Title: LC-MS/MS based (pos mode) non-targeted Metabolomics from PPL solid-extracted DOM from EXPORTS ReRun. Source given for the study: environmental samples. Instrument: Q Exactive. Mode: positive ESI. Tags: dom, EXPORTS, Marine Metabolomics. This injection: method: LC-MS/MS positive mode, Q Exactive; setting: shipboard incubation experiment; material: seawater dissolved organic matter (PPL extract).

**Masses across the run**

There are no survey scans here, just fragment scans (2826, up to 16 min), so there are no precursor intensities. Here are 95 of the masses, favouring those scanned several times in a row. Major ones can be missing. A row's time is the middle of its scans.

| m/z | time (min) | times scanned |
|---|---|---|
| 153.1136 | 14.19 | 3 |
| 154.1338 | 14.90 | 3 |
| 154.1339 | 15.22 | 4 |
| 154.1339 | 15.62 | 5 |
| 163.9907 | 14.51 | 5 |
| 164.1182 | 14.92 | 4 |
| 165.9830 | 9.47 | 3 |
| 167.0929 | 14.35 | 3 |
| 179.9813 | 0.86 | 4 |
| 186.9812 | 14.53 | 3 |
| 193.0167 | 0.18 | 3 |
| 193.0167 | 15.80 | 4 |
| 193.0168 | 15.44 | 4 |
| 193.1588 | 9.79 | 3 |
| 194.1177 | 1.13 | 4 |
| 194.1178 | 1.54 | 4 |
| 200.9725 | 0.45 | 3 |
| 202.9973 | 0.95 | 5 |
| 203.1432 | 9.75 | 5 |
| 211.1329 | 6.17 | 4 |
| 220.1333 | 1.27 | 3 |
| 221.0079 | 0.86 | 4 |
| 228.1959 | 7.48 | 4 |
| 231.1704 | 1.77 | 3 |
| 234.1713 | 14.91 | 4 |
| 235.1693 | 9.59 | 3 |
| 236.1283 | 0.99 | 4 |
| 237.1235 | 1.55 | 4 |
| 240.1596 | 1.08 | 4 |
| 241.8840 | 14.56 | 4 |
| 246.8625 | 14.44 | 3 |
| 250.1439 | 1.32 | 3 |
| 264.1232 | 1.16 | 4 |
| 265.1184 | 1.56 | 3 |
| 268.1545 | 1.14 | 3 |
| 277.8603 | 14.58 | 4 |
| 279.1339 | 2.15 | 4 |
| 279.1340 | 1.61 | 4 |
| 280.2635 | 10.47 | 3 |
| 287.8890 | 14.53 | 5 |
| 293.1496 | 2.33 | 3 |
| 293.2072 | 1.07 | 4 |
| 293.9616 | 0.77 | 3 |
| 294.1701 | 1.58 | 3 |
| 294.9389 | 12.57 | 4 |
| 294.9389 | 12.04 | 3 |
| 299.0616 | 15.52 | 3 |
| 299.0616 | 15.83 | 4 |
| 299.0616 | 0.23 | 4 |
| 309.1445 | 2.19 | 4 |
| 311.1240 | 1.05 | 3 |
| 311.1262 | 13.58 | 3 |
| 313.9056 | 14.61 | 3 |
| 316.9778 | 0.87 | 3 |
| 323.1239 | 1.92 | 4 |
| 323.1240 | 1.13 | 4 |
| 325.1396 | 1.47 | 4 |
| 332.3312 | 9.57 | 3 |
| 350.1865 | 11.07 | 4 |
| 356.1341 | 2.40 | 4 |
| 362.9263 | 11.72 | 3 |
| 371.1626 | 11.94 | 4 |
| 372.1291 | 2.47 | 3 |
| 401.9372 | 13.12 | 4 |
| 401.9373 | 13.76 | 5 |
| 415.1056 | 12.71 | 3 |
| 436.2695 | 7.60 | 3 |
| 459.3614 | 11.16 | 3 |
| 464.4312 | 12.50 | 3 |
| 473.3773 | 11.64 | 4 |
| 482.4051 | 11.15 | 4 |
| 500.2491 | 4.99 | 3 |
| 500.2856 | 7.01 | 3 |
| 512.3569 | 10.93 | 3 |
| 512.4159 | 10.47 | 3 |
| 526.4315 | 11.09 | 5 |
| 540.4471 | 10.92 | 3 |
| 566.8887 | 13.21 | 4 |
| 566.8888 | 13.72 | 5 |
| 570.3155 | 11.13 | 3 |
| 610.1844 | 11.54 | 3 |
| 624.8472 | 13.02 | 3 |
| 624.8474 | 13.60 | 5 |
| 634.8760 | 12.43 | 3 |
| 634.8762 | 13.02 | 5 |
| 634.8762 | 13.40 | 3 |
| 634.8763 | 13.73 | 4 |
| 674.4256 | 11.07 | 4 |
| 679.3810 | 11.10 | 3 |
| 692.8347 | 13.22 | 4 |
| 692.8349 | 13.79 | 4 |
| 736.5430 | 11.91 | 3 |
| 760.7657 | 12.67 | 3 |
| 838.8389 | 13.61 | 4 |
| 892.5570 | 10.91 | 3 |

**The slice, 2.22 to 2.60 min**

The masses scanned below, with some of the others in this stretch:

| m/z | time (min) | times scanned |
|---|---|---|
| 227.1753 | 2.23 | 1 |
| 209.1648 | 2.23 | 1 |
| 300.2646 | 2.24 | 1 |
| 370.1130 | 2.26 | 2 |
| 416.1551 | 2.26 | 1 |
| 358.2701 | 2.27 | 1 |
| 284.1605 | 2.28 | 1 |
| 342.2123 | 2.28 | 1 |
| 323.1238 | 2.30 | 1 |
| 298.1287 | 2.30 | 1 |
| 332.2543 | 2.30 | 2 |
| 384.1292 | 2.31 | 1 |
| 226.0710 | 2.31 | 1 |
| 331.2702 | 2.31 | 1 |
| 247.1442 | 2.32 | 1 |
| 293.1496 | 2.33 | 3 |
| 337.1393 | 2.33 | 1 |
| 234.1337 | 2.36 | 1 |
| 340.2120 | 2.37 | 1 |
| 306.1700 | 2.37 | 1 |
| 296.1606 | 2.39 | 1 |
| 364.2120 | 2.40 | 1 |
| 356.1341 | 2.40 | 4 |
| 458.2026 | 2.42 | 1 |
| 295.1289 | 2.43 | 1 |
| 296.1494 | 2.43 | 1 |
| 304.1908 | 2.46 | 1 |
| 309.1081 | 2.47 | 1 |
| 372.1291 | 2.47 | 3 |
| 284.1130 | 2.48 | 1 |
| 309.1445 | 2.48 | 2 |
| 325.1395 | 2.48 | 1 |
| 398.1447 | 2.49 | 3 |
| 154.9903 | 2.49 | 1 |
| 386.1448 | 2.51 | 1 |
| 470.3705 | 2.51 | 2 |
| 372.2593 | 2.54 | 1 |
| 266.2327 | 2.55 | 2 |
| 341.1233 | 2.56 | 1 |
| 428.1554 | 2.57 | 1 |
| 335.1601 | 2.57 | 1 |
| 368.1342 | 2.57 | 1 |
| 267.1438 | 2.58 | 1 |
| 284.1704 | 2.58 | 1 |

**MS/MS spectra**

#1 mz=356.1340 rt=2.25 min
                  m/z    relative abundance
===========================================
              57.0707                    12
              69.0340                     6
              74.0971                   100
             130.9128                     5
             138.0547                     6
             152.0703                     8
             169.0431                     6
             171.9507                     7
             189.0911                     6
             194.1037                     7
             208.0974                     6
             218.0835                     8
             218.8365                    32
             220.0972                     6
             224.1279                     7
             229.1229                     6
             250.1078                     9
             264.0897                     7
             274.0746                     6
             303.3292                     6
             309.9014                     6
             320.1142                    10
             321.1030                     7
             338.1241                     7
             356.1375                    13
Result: C16H22NO8+; most likely C16H21NO8 as [M+H]+. No structure assigned. This scan alone may not settle the call. (p = 0.77).
Peaks: 57.0707: C4H9+ | 69.0340: C4H5O+ | 74.0971: C4H12N+ | 138.0547: C7H8NO2+ | 152.0703: C8H10NO2+ | 189.0911: C12H13O2+ | 194.1037: C7H16NO5+ | 208.0974: C11H14NO3+ | 220.0972: C12H14NO3+ | 224.1279: C12H18NO3+ | 229.1229: C15H17O2+ | 250.1078: C13H16NO4+ | 320.1142: C16H18NO6+ (2 H2O lost) | 338.1241: C16H20NO7+ (H2O lost) | 356.1375: C16H22NO8+ precursor

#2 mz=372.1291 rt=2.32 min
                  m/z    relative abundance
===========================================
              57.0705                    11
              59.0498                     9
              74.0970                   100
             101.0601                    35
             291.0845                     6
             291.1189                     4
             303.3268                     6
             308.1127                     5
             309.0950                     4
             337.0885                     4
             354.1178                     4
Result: Tentative composition C16H22NO9+. (p = 0.68).
Peaks: 57.0705: C4H9+ | 59.0498: C3H7O+ | 74.0970: C4H12N+ | 101.0601: C5H9O2+ | 308.1127: C15H18NO6+ (CH2O2 + H2O lost)

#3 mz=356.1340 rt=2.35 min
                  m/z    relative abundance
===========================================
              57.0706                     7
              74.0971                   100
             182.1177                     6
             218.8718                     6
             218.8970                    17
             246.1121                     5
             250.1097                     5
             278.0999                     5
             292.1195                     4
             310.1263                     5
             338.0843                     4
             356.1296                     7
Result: Ion formula C16H22NO8+; adduct and structure open. This scan alone may not settle the call. (p = 0.96).
Peaks: 57.0706: C4H9+ | 74.0971: C4H12N+ | 182.1177: C10H16NO2+ | 292.1195: C15H18NO5+ (CH2O2 + H2O lost)

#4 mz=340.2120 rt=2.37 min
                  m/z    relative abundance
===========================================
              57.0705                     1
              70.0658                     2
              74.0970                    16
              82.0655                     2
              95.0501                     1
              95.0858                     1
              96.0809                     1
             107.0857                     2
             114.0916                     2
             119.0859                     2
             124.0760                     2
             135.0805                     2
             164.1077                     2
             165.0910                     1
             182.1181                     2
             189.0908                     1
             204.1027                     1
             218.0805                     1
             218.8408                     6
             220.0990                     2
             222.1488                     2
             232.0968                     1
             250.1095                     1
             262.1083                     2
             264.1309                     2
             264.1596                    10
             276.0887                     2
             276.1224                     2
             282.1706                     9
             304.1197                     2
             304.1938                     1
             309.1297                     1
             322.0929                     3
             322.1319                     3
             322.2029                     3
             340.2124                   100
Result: Tentative composition C18H30NO5+. (p = 0.76).
Peaks: 57.0705: C4H9+ | 70.0658: C4H8N+ | 74.0970: C4H12N+ | 82.0655: C5H8N+ | 95.0501: C6H7O+ | 95.0858: C7H11+ | 96.0809: C6H10N+ | 107.0857: C8H11+ | 114.0916: C6H12NO+ | 119.0859: C9H11+ | 124.0760: C7H10NO+ | 135.0805: C9H11O+ | 164.1077: C10H14NO+ | 165.0910: C10H13O2+ | 182.1181: C10H16NO2+ | 222.1488: C13H20NO2+ | 264.1596: C15H22NO3+ (C3H8O2 lost) | 282.1706: C15H24NO4+ (C3H6O lost) | 322.2029: C18H28NO4+ (H2O lost) | 340.2124: C18H30NO5+ precursor

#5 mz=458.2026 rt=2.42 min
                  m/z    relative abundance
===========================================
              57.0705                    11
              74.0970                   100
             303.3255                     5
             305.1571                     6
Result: Tentative formulas, best first: C22H36NO5S2+ 0.60. Top candidate: [M+H]+ of C22H35NO5S2. If C22H36NO5S2+: assigned product ions: 305.1571 C18H25O2S+, 74.0970 C4H12N+, 57.0705 C4H9+.

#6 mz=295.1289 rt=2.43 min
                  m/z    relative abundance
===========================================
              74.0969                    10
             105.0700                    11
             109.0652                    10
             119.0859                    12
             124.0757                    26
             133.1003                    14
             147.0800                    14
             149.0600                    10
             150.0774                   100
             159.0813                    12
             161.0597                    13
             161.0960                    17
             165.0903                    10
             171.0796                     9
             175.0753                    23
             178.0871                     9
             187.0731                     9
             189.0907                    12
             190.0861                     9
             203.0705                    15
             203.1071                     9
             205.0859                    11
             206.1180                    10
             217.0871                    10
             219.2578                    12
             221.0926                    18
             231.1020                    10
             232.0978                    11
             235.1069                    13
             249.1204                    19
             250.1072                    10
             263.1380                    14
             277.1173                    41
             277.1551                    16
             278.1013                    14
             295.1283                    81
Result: Tentative composition C14H19N2O5+. (p = 0.51).
Peaks: 74.0969: C4H12N+ | 105.0700: C8H9+ | 109.0652: C7H9O+ | 119.0859: C9H11+ | 124.0757: C7H10NO+ | 147.0800: C10H11O+ | 149.0600: C9H9O2+ | 150.0774: C5H12NO4+ | 159.0813: C11H11O+ | 161.0597: C10H9O2+ | 161.0960: C11H13O+ | 175.0753: C11H11O2+ | 178.0871: C10H12NO2+ | 189.0907: C12H13O2+ | 190.0861: C11H12NO2+ | 203.0705: C12H11O3+ (C2H8N2O2 lost) | 203.1071: C13H15O2+ (CH4N2O3 lost) | 205.0859: C12H13O3+ (C2H6N2O2 lost) | 206.1180: C12H16NO2+ (C2H3NO3 lost) | 217.0871: C13H13O3+ (CH6N2O2 lost) | 221.0926: C11H13N2O3+ (C3H6O2 lost) | 232.0978: C13H14NO3+ (CH5NO2 lost) | 250.1072: C13H16NO4+ (CH3NO lost) | 295.1283: C14H19N2O5+ precursor
Ranked candidates for C14H18N2O5 [M+H]+: NC(=O)CCC(NC(Cc1ccccc1)C(=O)O)C(=O)O, p=40% | something else, p=60%

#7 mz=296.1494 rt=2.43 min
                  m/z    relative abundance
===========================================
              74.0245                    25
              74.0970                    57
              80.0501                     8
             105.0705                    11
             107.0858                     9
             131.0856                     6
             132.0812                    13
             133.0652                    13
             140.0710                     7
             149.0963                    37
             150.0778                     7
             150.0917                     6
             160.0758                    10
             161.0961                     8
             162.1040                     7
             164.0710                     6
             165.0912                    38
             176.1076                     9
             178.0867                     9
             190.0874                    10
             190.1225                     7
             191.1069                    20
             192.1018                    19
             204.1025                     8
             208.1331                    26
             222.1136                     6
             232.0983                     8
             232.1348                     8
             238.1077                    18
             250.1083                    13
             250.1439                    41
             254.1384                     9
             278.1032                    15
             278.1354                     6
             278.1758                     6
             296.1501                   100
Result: C15H22NO5+; most likely C15H21NO5 as [M+H]+. No structure assigned. (p = 0.95).
Peaks: 74.0245: C2H4NO2+ | 74.0970: C4H12N+ | 80.0501: C5H6N+ | 105.0705: C8H9+ | 107.0858: C8H11+ | 131.0856: C10H11+ | 132.0812: C9H10N+ | 133.0652: C9H9O+ | 140.0710: C7H10NO2+ | 149.0963: C10H13O+ | 150.0917: C9H12NO+ | 160.0758: C10H10NO+ | 161.0961: C11H13O+ | 162.1040: C11H14O+• | 164.0710: C9H10NO2+ | 165.0912: C10H13O2+ | 176.1076: C11H14NO+ | 178.0867: C10H12NO2+ | 190.0874: C11H12NO2+ | 190.1225: C12H16NO+ | 191.1069: C12H15O2+ | 192.1018: C11H14NO2+ | 204.1025: C12H14NO2+ (C3H8O3 lost) | 208.1331: C12H18NO2+ (C3H4O3 lost) | 222.1136: C12H16NO3+ (C3H6O2 lost) | 232.0983: C13H14NO3+ | 232.1348: C14H18NO2+ (CH2O2 + H2O lost) | 238.1077: C12H16NO4+ (C3H6O lost) | 250.1083: C13H16NO4+ (C2H6O lost) | 250.1439: C14H20NO3+ (CH2O2 lost) | 296.1501: C15H22NO5+ precursor

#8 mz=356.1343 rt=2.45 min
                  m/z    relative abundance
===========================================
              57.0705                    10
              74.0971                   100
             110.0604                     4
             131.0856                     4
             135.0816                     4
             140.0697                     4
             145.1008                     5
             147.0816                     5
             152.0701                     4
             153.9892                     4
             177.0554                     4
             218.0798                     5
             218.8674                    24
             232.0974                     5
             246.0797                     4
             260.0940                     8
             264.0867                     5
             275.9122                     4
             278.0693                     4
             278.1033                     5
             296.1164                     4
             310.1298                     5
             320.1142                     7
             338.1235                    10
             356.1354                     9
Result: Tentative composition C16H22NO8+. (p = 0.69).
Peaks: 57.0705: C4H9+ | 74.0971: C4H12N+ | 110.0604: C6H8NO+ | 131.0856: C10H11+ | 135.0816: C9H11O+ | 145.1008: C11H13+ | 147.0816: C10H11O+ | 152.0701: C8H10NO2+ | 177.0554: C10H9O3+ | 232.0974: C13H14NO3+ | 264.0867: C13H14NO5+ (C3H8O3 lost) | 278.1033: C14H16NO5+ (C2H6O3 lost) | 310.1298: C15H20NO6+ (CH2O2 lost) | 320.1142: C16H18NO6+ (2 H2O lost) | 338.1235: C16H20NO7+ (H2O lost) | 356.1354: C16H22NO8+ precursor

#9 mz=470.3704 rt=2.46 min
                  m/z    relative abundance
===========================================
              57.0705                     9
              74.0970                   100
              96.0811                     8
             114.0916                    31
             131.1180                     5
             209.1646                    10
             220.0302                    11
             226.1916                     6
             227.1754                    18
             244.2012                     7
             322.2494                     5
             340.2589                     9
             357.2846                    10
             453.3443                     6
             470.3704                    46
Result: C24H48N5O4+; most likely C24H47N5O4 as [M+H]+. No structure assigned. (p = 0.83).
Peaks: 57.0705: C4H9+ | 74.0970: C4H12N+ | 96.0811: C6H10N+ | 114.0916: C6H12NO+ | 131.1180: C6H15N2O+ | 209.1646: C12H21N2O+ | 226.1916: C12H24N3O+ | 227.1754: C12H23N2O2+ | 322.2494: C18H32N3O2+ | 453.3443: C24H45N4O4+ (NH3 lost) | 470.3704: C24H48N5O4+ precursor
Ranked candidates for C24H47N5O4 [M+H]+: NCCCCCC(=O)NCCCCCC(=O)NCCCCCC(=O)NCCCCCC(N)=O (in silico), p=15% | something else, p=85%

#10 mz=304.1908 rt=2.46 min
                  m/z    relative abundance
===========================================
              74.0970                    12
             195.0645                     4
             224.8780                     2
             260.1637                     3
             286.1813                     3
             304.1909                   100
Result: Ion formula C18H26NO3+; adduct and structure open. (p = 0.94).
Peaks: 74.0970: C4H12N+ | 286.1813: C18H24NO2+ (H2O lost) | 304.1909: C18H26NO3+ precursor

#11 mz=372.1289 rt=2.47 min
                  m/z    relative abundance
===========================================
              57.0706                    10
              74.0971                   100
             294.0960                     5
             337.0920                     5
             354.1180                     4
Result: Ion formula C16H22NO9+; adduct and structure open. This scan alone may not settle the call. (p = 0.93).
Peaks: 57.0706: C4H9+ | 74.0971: C4H12N+ | 337.0920: C16H17O8+ (H2O + NH3 lost)

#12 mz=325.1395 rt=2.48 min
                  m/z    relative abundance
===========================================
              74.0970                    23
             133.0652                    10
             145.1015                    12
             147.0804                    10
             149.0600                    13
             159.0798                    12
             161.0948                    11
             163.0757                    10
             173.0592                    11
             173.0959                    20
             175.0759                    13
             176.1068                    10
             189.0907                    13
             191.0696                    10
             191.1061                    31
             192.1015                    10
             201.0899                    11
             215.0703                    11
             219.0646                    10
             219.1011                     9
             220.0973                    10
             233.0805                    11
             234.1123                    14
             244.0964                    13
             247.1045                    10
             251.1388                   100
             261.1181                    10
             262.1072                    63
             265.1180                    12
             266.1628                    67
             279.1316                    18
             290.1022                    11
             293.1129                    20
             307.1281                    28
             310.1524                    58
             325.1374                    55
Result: Tentative composition C15H21N2O6+. (p = 0.59).
Peaks: 74.0970: C4H12N+ | 133.0652: C9H9O+ | 145.1015: C11H13+ | 147.0804: C10H11O+ | 149.0600: C9H9O2+ | 163.0757: C10H11O2+ | 173.0592: C11H9O2+ | 173.0959: C12H13O+ | 175.0759: C11H11O2+ | 176.1068: C11H14NO+ | 189.0907: C12H13O2+ | 192.1015: C11H14NO2+ | 215.0703: C13H11O3+ | 220.0973: C12H14NO3+ | 233.0805: C13H13O4+ (C2H8N2O2 lost) | 234.1123: C13H16NO3+ (C2H5NO3 lost) | 251.1388: C13H19N2O3+ (C2H2O3 lost) | 262.1072: C14H16NO4+ (CH5NO2 lost) | 290.1022: C15H16NO5+ (H2O + NH3 lost) | 325.1374: C15H21N2O6+ precursor

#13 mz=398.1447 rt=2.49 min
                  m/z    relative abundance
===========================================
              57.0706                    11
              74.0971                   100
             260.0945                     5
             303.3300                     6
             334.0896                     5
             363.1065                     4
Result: Tentative composition C18H24NO9+. This scan alone may not settle the call. (p = 0.82).
Peaks: 57.0706: C4H9+ | 74.0971: C4H12N+

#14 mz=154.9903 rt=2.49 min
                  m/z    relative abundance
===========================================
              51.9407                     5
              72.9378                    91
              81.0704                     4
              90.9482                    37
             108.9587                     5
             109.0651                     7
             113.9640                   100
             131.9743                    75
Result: Reads as inorganic or metal-containing ion. (p = 0.80)

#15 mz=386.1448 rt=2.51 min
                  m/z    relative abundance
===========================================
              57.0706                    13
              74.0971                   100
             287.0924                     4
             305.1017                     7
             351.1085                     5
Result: Tentative composition C17H24NO9+. This scan alone may not settle the call. (p = 0.77).
Peaks: 57.0706: C4H9+ | 287.0924: C16H15O5+ | 351.1085: C17H19O8+ (H2O + NH3 lost)

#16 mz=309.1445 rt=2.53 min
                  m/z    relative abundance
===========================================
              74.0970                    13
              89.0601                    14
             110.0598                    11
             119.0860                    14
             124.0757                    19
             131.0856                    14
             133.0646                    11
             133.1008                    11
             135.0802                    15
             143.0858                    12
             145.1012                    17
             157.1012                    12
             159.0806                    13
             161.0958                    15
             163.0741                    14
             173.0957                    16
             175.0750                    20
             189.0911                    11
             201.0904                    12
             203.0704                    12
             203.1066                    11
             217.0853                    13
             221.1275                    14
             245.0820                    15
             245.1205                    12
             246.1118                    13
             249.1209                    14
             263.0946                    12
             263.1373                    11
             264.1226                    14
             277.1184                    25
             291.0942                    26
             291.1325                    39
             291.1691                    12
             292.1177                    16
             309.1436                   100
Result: Tentative composition C15H21N2O5+. (p = 0.75).
Peaks: 74.0970: C4H12N+ | 89.0601: C4H9O2+ | 110.0598: C6H8NO+ | 119.0860: C9H11+ | 124.0757: C7H10NO+ | 131.0856: C10H11+ | 133.0646: C9H9O+ | 133.1008: C10H13+ | 135.0802: C9H11O+ | 143.0858: C11H11+ | 145.1012: C11H13+ | 157.1012: C12H13+ | 159.0806: C11H11O+ | 161.0958: C11H13O+ | 173.0957: C12H13O+ | 175.0750: C11H11O2+ | 189.0911: C12H13O2+ | 203.0704: C12H11O3+ | 203.1066: C13H15O2+ | 245.0820: C14H13O4+ | 277.1184: C14H17N2O4+ (CH4O lost) | 309.1436: C15H21N2O5+ precursor

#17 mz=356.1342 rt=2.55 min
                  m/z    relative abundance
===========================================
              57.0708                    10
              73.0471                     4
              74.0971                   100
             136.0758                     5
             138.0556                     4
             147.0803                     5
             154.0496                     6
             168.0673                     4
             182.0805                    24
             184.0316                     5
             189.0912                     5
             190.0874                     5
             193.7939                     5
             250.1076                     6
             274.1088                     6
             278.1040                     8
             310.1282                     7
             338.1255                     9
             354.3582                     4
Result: C16H22NO8+; most likely C16H21NO8 as [M+H]+. No structure assigned. (p = 0.90).
Peaks: 57.0708: C4H9+ | 74.0971: C4H12N+ | 136.0758: C8H10NO+ | 138.0556: C7H8NO2+ | 147.0803: C10H11O+ | 154.0496: C7H8NO3+ | 189.0912: C12H13O2+ | 190.0874: C11H12NO2+ | 250.1076: C13H16NO4+ | 274.1088: C15H16NO4+ | 278.1040: C14H16NO5+ (C2H6O3 lost)
Ranked candidates for C16H21NO8 [M+H]+: O=C(O)C(Cc1ccc(O)cc1)NC(=O)C1(O)CC(O)C(O)C(O)C1 (in silico), p=16% | something else, p=84%

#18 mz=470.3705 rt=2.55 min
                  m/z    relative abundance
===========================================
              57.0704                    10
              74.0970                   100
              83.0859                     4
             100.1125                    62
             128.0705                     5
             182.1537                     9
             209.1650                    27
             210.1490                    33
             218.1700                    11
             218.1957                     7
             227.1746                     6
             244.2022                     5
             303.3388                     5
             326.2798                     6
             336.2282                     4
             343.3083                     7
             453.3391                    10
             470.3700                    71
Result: C24H48N5O4+; most likely C24H47N5O4 as [M+H]+. No structure assigned. (p = 0.86).
Peaks: 57.0704: C4H9+ | 74.0970: C4H12N+ | 83.0859: C6H11+ | 100.1125: C6H14N+ | 128.0705: C6H10NO2+ | 182.1537: C11H20NO+ | 209.1650: C12H21N2O+ | 210.1490: C12H20NO2+ | 244.2022: C12H26N3O2+ | 343.3083: C18H39N4O2+ | 470.3700: C24H48N5O4+ precursor

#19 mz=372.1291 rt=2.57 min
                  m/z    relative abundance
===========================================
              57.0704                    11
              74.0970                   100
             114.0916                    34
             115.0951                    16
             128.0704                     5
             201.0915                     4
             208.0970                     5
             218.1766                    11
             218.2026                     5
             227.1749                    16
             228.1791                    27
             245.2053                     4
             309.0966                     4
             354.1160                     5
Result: Tentative composition C16H22NO9+. This scan alone may not settle the call. (p = 0.73).
Peaks: 57.0704: C4H9+ | 201.0915: C13H13O2+ | 208.0970: C11H14NO3+

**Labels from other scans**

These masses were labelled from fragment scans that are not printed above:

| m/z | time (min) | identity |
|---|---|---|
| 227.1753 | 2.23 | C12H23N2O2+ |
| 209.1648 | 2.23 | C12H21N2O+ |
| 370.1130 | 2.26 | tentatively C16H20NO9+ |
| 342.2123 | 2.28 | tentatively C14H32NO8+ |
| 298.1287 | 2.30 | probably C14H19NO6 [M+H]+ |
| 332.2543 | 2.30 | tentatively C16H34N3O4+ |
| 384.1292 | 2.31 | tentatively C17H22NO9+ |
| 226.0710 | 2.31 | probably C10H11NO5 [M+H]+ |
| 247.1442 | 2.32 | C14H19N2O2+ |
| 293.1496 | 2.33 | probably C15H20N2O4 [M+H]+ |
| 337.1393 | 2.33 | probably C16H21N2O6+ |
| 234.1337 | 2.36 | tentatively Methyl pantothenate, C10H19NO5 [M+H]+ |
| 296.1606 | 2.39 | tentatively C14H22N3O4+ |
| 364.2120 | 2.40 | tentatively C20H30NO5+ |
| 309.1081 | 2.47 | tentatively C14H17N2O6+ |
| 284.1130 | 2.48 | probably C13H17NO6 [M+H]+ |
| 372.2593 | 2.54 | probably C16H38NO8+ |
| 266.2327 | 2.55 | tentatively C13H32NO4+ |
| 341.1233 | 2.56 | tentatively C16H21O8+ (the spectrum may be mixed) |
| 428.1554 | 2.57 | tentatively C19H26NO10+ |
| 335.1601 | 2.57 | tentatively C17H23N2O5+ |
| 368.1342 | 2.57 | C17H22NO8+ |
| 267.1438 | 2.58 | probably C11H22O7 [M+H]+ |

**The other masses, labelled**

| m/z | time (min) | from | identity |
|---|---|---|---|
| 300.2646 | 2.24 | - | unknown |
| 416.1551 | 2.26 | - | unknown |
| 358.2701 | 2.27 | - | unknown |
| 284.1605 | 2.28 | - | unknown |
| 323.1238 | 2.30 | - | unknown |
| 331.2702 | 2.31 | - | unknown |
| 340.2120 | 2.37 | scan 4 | tentatively C18H30NO5+ |
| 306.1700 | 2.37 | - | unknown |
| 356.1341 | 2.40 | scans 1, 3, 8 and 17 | probably C16H21NO8 [M+H]+ |
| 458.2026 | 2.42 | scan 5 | unknown |
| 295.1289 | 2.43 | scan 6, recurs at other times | tentatively C14H19N2O5+ (perhaps background, or a peak's tail) |
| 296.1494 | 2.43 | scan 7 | probably C15H21NO5 [M+H]+ |
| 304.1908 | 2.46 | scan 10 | C18H26NO3+ |
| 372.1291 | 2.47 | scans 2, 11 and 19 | tentatively C16H22NO9+ |
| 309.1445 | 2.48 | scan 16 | tentatively C15H21N2O5+ |
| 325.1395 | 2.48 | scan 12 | tentatively C15H21N2O6+ |
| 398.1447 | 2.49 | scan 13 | tentatively C18H24NO9+ |
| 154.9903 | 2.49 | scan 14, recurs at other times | probably an inorganic or metal-containing ion (perhaps background, or a peak's tail) |
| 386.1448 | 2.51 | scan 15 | tentatively C17H24NO9+ |
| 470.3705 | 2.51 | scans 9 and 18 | probably C24H47N5O4 [M+H]+ |
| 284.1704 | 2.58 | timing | probably [M+NH4]+ of the molecule that gives 267.1438 (C11H22O7) |

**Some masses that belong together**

- At 2.58 min, 2 masses probably come from one molecule, C11H22O7: 267.1438 [M+H]+ and 284.1704 [M+NH4]+.